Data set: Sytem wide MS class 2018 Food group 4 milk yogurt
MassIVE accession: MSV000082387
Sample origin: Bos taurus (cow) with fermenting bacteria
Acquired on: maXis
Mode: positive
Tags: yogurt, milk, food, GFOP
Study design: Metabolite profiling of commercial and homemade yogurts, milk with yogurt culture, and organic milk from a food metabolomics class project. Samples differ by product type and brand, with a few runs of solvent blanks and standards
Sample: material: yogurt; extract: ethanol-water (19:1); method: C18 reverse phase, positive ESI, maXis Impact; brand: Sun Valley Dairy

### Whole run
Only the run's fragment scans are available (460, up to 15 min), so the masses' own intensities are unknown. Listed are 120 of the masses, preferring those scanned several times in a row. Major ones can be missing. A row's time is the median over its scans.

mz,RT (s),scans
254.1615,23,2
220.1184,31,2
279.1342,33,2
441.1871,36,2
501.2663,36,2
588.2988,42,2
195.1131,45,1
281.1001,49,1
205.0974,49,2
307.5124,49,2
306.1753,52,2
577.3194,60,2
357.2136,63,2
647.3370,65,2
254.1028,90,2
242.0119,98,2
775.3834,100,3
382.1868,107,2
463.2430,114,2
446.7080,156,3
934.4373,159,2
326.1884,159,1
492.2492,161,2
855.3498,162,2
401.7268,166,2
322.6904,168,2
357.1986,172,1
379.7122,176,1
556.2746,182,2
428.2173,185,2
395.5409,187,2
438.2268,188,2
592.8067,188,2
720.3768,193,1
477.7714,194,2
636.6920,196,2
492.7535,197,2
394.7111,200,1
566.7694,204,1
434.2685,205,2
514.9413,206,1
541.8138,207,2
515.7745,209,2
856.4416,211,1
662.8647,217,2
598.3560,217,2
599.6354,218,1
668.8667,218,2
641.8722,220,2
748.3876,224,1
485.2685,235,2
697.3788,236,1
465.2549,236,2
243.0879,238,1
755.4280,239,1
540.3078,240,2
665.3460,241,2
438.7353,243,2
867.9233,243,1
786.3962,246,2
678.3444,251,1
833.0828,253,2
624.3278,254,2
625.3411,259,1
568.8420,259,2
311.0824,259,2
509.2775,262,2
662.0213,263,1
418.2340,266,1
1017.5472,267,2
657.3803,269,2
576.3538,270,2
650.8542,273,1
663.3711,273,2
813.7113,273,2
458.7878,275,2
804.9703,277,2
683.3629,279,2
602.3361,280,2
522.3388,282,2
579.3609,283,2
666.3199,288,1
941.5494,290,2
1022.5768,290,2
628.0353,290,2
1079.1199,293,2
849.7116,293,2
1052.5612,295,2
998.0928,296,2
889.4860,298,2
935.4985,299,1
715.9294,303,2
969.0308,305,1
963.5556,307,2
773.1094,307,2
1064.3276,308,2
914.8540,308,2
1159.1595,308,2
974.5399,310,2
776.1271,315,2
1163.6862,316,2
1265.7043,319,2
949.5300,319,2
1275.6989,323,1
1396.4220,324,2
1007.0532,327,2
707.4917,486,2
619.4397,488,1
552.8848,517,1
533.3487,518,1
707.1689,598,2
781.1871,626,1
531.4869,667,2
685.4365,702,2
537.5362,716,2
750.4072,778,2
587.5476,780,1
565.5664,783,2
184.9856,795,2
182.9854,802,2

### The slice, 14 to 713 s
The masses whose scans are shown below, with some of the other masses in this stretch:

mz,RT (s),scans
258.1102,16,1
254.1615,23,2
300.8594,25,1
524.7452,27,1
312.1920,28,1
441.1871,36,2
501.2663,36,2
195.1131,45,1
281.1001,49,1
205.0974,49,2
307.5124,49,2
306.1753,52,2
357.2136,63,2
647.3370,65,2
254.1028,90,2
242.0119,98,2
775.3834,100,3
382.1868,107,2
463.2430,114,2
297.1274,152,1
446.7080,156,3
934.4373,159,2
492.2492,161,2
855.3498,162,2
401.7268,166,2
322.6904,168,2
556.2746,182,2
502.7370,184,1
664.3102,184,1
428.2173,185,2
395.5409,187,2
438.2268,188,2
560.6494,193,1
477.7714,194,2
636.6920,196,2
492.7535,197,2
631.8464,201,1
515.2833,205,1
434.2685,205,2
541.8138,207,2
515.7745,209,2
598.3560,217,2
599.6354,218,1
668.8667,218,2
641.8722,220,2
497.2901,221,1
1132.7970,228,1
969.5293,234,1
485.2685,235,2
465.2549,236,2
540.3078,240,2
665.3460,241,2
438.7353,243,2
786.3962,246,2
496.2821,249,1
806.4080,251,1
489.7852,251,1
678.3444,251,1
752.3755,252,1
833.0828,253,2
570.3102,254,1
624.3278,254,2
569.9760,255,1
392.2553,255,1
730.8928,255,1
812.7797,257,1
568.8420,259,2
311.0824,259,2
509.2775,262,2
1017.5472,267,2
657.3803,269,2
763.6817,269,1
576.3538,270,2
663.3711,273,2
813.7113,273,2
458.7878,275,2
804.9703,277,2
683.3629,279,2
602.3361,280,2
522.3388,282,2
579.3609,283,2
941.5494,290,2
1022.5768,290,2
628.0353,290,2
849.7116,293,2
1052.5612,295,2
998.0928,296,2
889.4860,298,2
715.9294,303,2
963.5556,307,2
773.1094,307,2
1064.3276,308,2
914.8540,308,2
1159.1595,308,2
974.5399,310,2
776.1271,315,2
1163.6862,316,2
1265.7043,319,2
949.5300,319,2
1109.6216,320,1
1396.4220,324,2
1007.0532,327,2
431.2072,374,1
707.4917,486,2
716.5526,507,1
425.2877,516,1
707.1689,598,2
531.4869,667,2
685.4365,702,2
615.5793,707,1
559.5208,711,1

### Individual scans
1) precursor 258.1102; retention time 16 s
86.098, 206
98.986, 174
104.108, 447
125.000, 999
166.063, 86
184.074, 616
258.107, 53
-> Tentative composition C8H21NO6P+. The call may need more than this one scan. Confidence 0.63.
Assigned peaks:
- 104.108 C5H14NO+
- 125.000 C2H6O4P+
- 166.063 C5H13NO3P+ (loss of C3H8O3)
- 184.074 C5H15NO4P+ (loss of C3H6O2)

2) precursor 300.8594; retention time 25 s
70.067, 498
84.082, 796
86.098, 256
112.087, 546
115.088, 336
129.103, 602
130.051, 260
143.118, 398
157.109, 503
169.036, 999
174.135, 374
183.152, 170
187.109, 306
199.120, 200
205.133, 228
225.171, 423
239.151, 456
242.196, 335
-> No confident match or formula.

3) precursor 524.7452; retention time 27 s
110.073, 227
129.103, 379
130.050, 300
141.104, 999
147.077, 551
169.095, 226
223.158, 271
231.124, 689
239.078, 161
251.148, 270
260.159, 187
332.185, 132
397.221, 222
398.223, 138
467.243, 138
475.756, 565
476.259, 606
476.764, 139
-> Low-mass fragments fit 147.077 C5H11N2O3+, 130.050 C5H8NO3+, 129.103 C6H13N2O+.

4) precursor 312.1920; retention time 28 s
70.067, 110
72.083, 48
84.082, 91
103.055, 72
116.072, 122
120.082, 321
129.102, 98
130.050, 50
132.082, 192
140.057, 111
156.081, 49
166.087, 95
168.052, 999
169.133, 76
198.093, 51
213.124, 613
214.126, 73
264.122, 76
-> Ion formula C15H26N3O4+; adduct and structure open. Confidence 0.97.
Assigned peaks:
- 84.082 C5H10N+
- 103.055 C8H7+
- 116.072 C5H10NO2+
- 120.082 C8H10N+
- 129.102 C6H13N2O+
- 130.050 C5H8NO3+
- 132.082 C9H10N+
- 156.081 C11H10N+
- 166.087 C9H12NO2+
- 169.133 C9H17N2O+
- 213.124 C10H17N2O3+ (loss of C5H9NO)

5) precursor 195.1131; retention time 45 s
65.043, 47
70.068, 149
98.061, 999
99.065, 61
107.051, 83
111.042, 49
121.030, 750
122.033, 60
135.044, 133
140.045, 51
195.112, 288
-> Tentative composition C10H15N2O2+. The call may need more than this one scan. Confidence 0.84.
Assigned peaks:
- 98.061 C5H8NO+ (loss of C5H7NO)
- 121.030 C7H5O2+ (loss of C3H10N2)
- 135.044 C8H7O2+ (loss of C2H8N2)
- 195.112 C10H15N2O2+ (precursor)

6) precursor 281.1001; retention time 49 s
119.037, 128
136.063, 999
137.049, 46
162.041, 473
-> Tentatively 3-hydroxy-2-(7H-purin-6-ylcarbamoylamino)butanoic acid, CC(O)C(NC(=O)Nc1ncnc2nc[nH]c12)C(=O)O (C10H12N6O4, [M+H]+). Confidence 0.66.
Ranked candidates for C10H12N6O4 [M+H]+:
- 3-hydroxy-2-(7H-purin-6-ylcarbamoylamino)butanoic acid, CC(O)C(NC(=O)Nc1ncnc2nc[nH]c12)C(=O)O, p=0.66
- not listed, p=0.34
Assigned peaks:
- 119.037 C7H5NO+•
- 136.063 C5H6N5+
- 162.041 C6H4N5O+

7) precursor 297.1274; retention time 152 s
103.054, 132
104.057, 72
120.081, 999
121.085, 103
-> Likely H-Phe-Met-OH, CSCCC(NC(=O)C(N)Cc1ccccc1)C(=O)O or a close isomer (C14H20N2O3S, [M+H]+). Confidence 0.82. Class: Carboxylic acids and derivatives.
Assigned peaks:
- 103.054 C8H7+
- 120.081 C8H10N+

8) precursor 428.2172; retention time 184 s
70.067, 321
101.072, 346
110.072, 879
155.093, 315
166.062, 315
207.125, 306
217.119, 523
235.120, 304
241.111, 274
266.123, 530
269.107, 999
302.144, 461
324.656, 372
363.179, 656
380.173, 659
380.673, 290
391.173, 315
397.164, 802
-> Low-mass fragments fit 155.093 C6H11N4O+, 110.072 C5H8N3+, 101.072 C4H9N2O+.

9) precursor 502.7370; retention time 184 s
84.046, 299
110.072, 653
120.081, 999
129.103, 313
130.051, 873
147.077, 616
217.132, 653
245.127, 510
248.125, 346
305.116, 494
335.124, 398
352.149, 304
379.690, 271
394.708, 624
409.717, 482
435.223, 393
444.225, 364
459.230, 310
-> Low-mass fragments fit 147.077 C5H11N2O3+, 130.051 C5H8NO3+, 129.103 C6H13N2O+, 120.081 C8H10N+, 110.072 C5H8N3+.

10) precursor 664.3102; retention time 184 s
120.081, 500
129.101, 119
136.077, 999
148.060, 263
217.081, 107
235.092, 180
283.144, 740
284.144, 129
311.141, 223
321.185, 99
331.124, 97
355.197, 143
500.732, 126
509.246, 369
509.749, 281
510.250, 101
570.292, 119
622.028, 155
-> Low-mass fragments fit 136.077 C8H10NO+, 120.081 C8H10N+.

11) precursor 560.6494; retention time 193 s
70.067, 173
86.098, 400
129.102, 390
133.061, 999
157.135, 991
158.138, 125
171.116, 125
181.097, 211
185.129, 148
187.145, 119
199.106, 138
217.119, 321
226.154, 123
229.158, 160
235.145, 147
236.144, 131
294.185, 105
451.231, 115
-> Low-mass fragments fit 157.135 C8H17N2O+.

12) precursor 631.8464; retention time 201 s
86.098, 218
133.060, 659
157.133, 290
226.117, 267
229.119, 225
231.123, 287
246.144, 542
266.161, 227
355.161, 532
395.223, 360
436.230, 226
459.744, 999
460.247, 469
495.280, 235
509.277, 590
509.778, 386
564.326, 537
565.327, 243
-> No annotation.

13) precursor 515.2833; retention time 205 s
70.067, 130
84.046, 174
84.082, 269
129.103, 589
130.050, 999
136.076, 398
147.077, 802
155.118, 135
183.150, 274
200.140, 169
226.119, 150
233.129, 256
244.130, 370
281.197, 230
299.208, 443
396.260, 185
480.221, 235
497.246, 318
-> Low-mass fragments fit 147.077 C5H11N2O3+, 130.050 C5H8NO3+, 129.103 C6H13N2O+.

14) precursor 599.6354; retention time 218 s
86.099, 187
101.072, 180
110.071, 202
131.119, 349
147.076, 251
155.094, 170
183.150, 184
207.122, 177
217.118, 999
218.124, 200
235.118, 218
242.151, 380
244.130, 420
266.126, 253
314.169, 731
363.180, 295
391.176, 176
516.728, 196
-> Low-mass fragments fit 147.076 C5H11N2O3+, 131.119 C6H15N2O+, 101.072 C4H9N2O+.

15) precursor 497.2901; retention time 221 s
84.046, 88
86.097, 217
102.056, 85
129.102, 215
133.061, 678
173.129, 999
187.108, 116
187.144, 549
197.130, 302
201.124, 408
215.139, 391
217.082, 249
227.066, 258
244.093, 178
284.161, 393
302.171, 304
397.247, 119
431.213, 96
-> Low-mass fragments fit 86.097 C5H12N+.

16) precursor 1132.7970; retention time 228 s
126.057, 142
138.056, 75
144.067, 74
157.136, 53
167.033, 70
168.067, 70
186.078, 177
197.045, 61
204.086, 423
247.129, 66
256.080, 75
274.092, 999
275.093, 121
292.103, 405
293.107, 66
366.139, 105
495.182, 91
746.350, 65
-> Low-mass fragments fit 168.067 C8H10NO3+, 138.056 C7H8NO2+.

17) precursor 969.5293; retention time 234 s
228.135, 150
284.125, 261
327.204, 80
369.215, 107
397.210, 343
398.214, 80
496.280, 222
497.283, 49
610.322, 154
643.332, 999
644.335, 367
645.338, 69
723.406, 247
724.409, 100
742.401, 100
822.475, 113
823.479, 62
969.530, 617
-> [M+H]+ of C43H72N10O15; a weak lead is CCC(C)C(NC(=O)C(CCC(=O)O)NC(=O)CNC(=O)C1CCCN1C(=O)C(NC(=O)C(CC(N)=O)NC(=O)C(N)CC(C)C)C(C)C)C(=O)NC(C(=O)NC(CCC(=O)O)C(=O)O)C(C)C or something close to it. Confidence 0.51.
Assigned peaks:
- 228.135 C10H18N3O3+
- 823.479 C35H67N8O14+
- 969.530 C43H73N10O15+ (precursor)

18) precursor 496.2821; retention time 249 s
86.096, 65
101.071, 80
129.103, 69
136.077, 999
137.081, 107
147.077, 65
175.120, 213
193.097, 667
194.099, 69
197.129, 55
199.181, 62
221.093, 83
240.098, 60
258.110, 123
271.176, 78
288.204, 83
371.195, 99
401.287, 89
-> Low-mass fragments fit 147.077 C5H11N2O3+, 136.077 C8H10NO+, 129.103 C6H13N2O+, 101.071 C4H9N2O+, 86.096 C5H12N+.

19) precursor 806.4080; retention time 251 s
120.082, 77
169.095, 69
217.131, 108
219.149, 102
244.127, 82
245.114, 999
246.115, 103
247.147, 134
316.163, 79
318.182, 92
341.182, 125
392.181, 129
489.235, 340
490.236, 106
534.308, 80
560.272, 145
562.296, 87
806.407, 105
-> [M+H]+ of C41H55N7O10; a weak lead is CC(NC(=O)C(NC(=O)C(N)Cc1ccccc1)C(C)C)C(=O)N1CCCC1C(=O)NC(Cc1ccccc1)C(=O)N1CCCC1C(=O)NC(CCC(=O)O)C(=O)O or something close to it. Confidence 0.59. Class: Carboxylic acids and derivatives.
Assigned peaks:
- 120.082 C8H10N+
- 217.131 C8H17N4O3+
- 219.149 C11H17N5+•
- 244.127 C5H18N5O6+
- 316.163 C12H22N5O5+
- 318.182 C17H24N3O3+
- 562.296 C37H40NO4+
- 806.407 C41H56N7O10+ (precursor)

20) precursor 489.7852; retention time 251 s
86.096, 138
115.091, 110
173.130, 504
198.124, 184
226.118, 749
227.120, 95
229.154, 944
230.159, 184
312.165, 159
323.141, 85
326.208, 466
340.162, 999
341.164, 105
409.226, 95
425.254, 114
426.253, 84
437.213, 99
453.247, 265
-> Low-mass fragments fit 86.096 C5H12N+.

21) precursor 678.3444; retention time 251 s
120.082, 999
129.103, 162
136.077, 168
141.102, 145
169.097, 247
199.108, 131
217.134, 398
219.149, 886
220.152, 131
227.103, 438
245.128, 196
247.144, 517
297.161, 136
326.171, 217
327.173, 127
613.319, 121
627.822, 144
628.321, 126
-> Tentative composition C31H48N7O10+. The call may need more than this one scan. Confidence 0.54.
Assigned peaks:
- 120.082 C8H10N+
- 129.103 C6H13N2O+
- 136.077 C8H10NO+
- 141.102 C7H13N2O+
- 169.097 C8H13N2O2+
- 199.108 C9H15N2O3+
- 217.134 C13H17N2O+
- 219.149 C13H19N2O+
- 227.103 C10H15N2O4+
- 245.128 C14H17N2O2+
- 247.144 C14H19N2O2+
- 297.161 C18H21N2O2+
- 327.173 C19H23N2O3+
- 613.319 C27H45N6O10+ (loss of C4H3N)

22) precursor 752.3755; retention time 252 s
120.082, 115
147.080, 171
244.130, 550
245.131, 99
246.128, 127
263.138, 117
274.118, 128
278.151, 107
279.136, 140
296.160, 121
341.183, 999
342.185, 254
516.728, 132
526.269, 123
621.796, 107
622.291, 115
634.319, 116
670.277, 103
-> Low-mass fragments fit 120.082 C8H10N+. Tentative formulas, best first: C40H54N3O11+, score 0.08.

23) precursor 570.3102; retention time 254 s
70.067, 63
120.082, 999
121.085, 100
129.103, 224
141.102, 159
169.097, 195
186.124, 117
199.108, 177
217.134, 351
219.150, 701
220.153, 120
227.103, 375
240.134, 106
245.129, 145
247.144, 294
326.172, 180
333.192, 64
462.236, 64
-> Low-mass fragments fit 129.103 C6H13N2O+, 120.082 C8H10N+.

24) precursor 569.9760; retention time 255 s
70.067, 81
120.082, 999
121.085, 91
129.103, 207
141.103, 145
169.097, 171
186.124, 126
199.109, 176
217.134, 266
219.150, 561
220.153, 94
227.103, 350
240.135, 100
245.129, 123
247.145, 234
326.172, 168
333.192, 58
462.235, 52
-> Low-mass fragments fit 141.103 C7H13N2O+, 129.103 C6H13N2O+, 120.082 C8H10N+.

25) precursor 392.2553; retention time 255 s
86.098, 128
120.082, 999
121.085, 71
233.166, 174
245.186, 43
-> [M+H]+ of C21H33N3O4; a weak lead is Phe-Leu-Ile, CCC(C)C(NC(=O)C(CC(C)C)NC(=O)C(N)Cc1ccccc1)C(=O)O or something close to it. Confidence 0.53. Class: Polypeptides.
Assigned peaks:
- 120.082 C8H10N+
- 233.166 C14H21N2O+
- 245.186 C12H25N2O3+

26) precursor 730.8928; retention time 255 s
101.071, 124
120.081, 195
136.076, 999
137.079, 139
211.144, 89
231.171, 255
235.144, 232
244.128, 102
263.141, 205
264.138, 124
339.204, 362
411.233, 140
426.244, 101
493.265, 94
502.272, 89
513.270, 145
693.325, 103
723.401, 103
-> Low-mass fragments fit 120.081 C8H10N+, 101.071 C4H9N2O+.

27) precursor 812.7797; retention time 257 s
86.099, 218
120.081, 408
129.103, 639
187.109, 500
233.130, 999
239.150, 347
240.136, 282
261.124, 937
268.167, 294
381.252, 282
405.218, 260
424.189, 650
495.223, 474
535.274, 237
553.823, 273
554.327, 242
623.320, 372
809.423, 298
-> Low-mass fragments fit 129.103 C6H13N2O+, 120.081 C8H10N+.

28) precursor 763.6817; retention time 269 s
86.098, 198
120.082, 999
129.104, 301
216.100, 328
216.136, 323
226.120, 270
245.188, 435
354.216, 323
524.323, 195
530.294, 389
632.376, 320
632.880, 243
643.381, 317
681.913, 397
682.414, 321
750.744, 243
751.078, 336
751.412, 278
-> Low-mass fragments fit 129.104 C6H13N2O+.

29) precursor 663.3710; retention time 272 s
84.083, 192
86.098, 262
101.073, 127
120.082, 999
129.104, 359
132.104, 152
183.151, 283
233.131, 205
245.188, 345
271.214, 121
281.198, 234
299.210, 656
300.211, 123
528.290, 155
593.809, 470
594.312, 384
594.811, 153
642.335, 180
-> No confident match or formula.

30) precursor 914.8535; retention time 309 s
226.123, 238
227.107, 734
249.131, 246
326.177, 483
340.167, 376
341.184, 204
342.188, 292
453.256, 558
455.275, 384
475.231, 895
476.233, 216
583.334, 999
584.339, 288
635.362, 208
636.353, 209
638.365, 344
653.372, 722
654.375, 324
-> No annotation.

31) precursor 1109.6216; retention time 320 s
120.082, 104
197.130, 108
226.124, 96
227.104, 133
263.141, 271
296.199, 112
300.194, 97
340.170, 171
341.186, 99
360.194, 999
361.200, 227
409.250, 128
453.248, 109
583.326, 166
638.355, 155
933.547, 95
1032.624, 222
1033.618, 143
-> Low-mass fragments fit 120.082 C8H10N+.

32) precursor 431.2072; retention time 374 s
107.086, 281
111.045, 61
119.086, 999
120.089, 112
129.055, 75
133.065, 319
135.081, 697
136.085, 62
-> Tentative composition C24H31O7+. Confidence 0.58.
Assigned peaks:
- 107.086 C8H11+
- 111.045 C6H7O2+
- 119.086 C9H11+
- 129.055 C6H9O3+
- 133.065 C9H9O+
- 135.081 C9H11O+

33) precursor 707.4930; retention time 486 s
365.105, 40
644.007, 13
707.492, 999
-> C35H72NaO12+; most likely C35H72O12 as [M+Na]+. No structure assigned. This ion alone may not settle the call. Confidence 0.75.

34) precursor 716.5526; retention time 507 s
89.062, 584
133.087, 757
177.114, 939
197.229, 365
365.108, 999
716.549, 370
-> Tentative composition C36H78NO12+.

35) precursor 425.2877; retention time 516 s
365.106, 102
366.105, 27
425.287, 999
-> Tentative composition C22H42NaO6+. This ion alone may not settle the call.

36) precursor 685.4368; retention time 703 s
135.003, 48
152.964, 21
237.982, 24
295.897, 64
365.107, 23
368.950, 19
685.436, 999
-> Ion formula C42H63NaO4P+; adduct and structure open. This ion alone may not settle the call.

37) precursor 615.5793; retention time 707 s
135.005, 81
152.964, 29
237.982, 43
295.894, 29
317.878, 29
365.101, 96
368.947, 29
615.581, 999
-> Ion formula C38H76N2NaO2+; adduct and structure open. This ion alone may not settle the call.

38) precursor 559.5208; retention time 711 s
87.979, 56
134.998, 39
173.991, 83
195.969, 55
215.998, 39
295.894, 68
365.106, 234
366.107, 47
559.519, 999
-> Tentative composition C34H68N2NaO2+. This ion alone may not settle the call.

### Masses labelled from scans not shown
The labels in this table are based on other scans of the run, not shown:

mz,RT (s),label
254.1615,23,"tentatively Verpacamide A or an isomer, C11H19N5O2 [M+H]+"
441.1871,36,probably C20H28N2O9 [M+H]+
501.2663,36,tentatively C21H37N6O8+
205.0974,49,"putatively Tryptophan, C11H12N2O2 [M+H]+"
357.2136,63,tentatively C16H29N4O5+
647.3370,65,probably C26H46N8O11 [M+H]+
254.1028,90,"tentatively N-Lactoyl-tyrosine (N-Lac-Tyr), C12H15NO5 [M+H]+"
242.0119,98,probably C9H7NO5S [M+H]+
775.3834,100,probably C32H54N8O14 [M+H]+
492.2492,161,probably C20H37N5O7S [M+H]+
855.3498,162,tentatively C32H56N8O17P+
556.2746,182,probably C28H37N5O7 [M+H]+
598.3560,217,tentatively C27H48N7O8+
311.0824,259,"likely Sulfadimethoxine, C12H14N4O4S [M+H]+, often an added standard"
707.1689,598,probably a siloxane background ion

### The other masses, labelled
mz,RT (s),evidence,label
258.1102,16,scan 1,tentatively C8H21NO6P+
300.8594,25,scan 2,not assigned
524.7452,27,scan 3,not assigned
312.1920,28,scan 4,C15H26N3O4+
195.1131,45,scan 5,tentatively C10H15N2O2+
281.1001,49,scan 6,"tentatively 3-hydroxy-2-(7H-purin-6-ylcarbamoylamino)butanoic acid, C10H12N6O4 [M+H]+"
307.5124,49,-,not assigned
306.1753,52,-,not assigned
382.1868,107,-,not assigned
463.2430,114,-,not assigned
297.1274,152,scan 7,"likely H-Phe-Met-OH or an isomer, C14H20N2O3S [M+H]+"
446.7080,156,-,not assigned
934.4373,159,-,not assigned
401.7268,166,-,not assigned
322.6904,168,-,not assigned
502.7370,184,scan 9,not assigned
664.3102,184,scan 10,not assigned
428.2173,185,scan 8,not assigned
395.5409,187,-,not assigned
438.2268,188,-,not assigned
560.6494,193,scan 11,not assigned
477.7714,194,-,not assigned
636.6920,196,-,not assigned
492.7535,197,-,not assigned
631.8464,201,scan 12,not assigned
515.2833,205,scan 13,not assigned
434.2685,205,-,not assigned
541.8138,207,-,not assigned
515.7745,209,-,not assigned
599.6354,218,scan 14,not assigned
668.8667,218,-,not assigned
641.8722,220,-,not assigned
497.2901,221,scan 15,not assigned
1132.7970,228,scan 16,not assigned
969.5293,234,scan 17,"tentatively CCC(C)C(NC(=O)C(CCC(=O)O)NC(=O)CNC(=O)C1CCCN1C(=O)C(NC(=O)C(CC(N)=O)NC(=O)C(N)CC(C)C)C(C)C)C(=O)NC(C(=O)NC(CCC(=O)O)C(=O)O)C(C)C or an isomer, C43H72N10O15 [M+H]+"
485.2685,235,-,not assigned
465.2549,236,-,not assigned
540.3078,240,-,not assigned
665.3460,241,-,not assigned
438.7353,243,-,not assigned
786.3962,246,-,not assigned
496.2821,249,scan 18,not assigned
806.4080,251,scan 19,"tentatively CC(NC(=O)C(NC(=O)C(N)Cc1ccccc1)C(C)C)C(=O)N1CCCC1C(=O)NC(Cc1ccccc1)C(=O)N1CCCC1C(=O)NC(CCC(=O)O)C(=O)O or an isomer, C41H55N7O10 [M+H]+"
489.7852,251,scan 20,not assigned
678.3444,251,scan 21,tentatively C31H48N7O10+
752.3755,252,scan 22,not assigned
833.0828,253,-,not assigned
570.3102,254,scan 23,not assigned
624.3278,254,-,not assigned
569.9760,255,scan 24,not assigned
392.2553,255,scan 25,"tentatively Phe-Leu-Ile or an isomer, C21H33N3O4 [M+H]+"
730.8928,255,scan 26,not assigned
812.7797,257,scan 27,not assigned
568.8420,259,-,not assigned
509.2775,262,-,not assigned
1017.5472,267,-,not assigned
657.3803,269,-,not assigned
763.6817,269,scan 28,not assigned
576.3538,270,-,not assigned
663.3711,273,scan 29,not assigned
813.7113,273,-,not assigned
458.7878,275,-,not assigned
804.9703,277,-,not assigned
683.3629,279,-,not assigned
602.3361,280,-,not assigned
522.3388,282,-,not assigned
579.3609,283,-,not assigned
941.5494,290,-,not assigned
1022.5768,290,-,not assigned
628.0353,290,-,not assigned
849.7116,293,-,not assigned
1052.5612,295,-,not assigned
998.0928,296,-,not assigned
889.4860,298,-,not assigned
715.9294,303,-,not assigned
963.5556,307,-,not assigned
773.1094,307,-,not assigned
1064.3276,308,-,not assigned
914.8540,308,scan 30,not assigned
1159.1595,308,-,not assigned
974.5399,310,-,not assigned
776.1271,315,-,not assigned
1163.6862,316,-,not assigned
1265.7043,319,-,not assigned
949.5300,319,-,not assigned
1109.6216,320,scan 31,not assigned
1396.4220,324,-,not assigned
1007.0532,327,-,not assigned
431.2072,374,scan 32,tentatively C24H31O7+
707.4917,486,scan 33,probably C35H72O12 [M+Na]+
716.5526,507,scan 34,tentatively C36H78NO12+
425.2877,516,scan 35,tentatively C22H42NaO6+
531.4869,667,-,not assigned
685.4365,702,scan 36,probably C42H63NaO4P+
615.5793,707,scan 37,probably C38H76N2NaO2+
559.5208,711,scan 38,tentatively C34H68N2NaO2+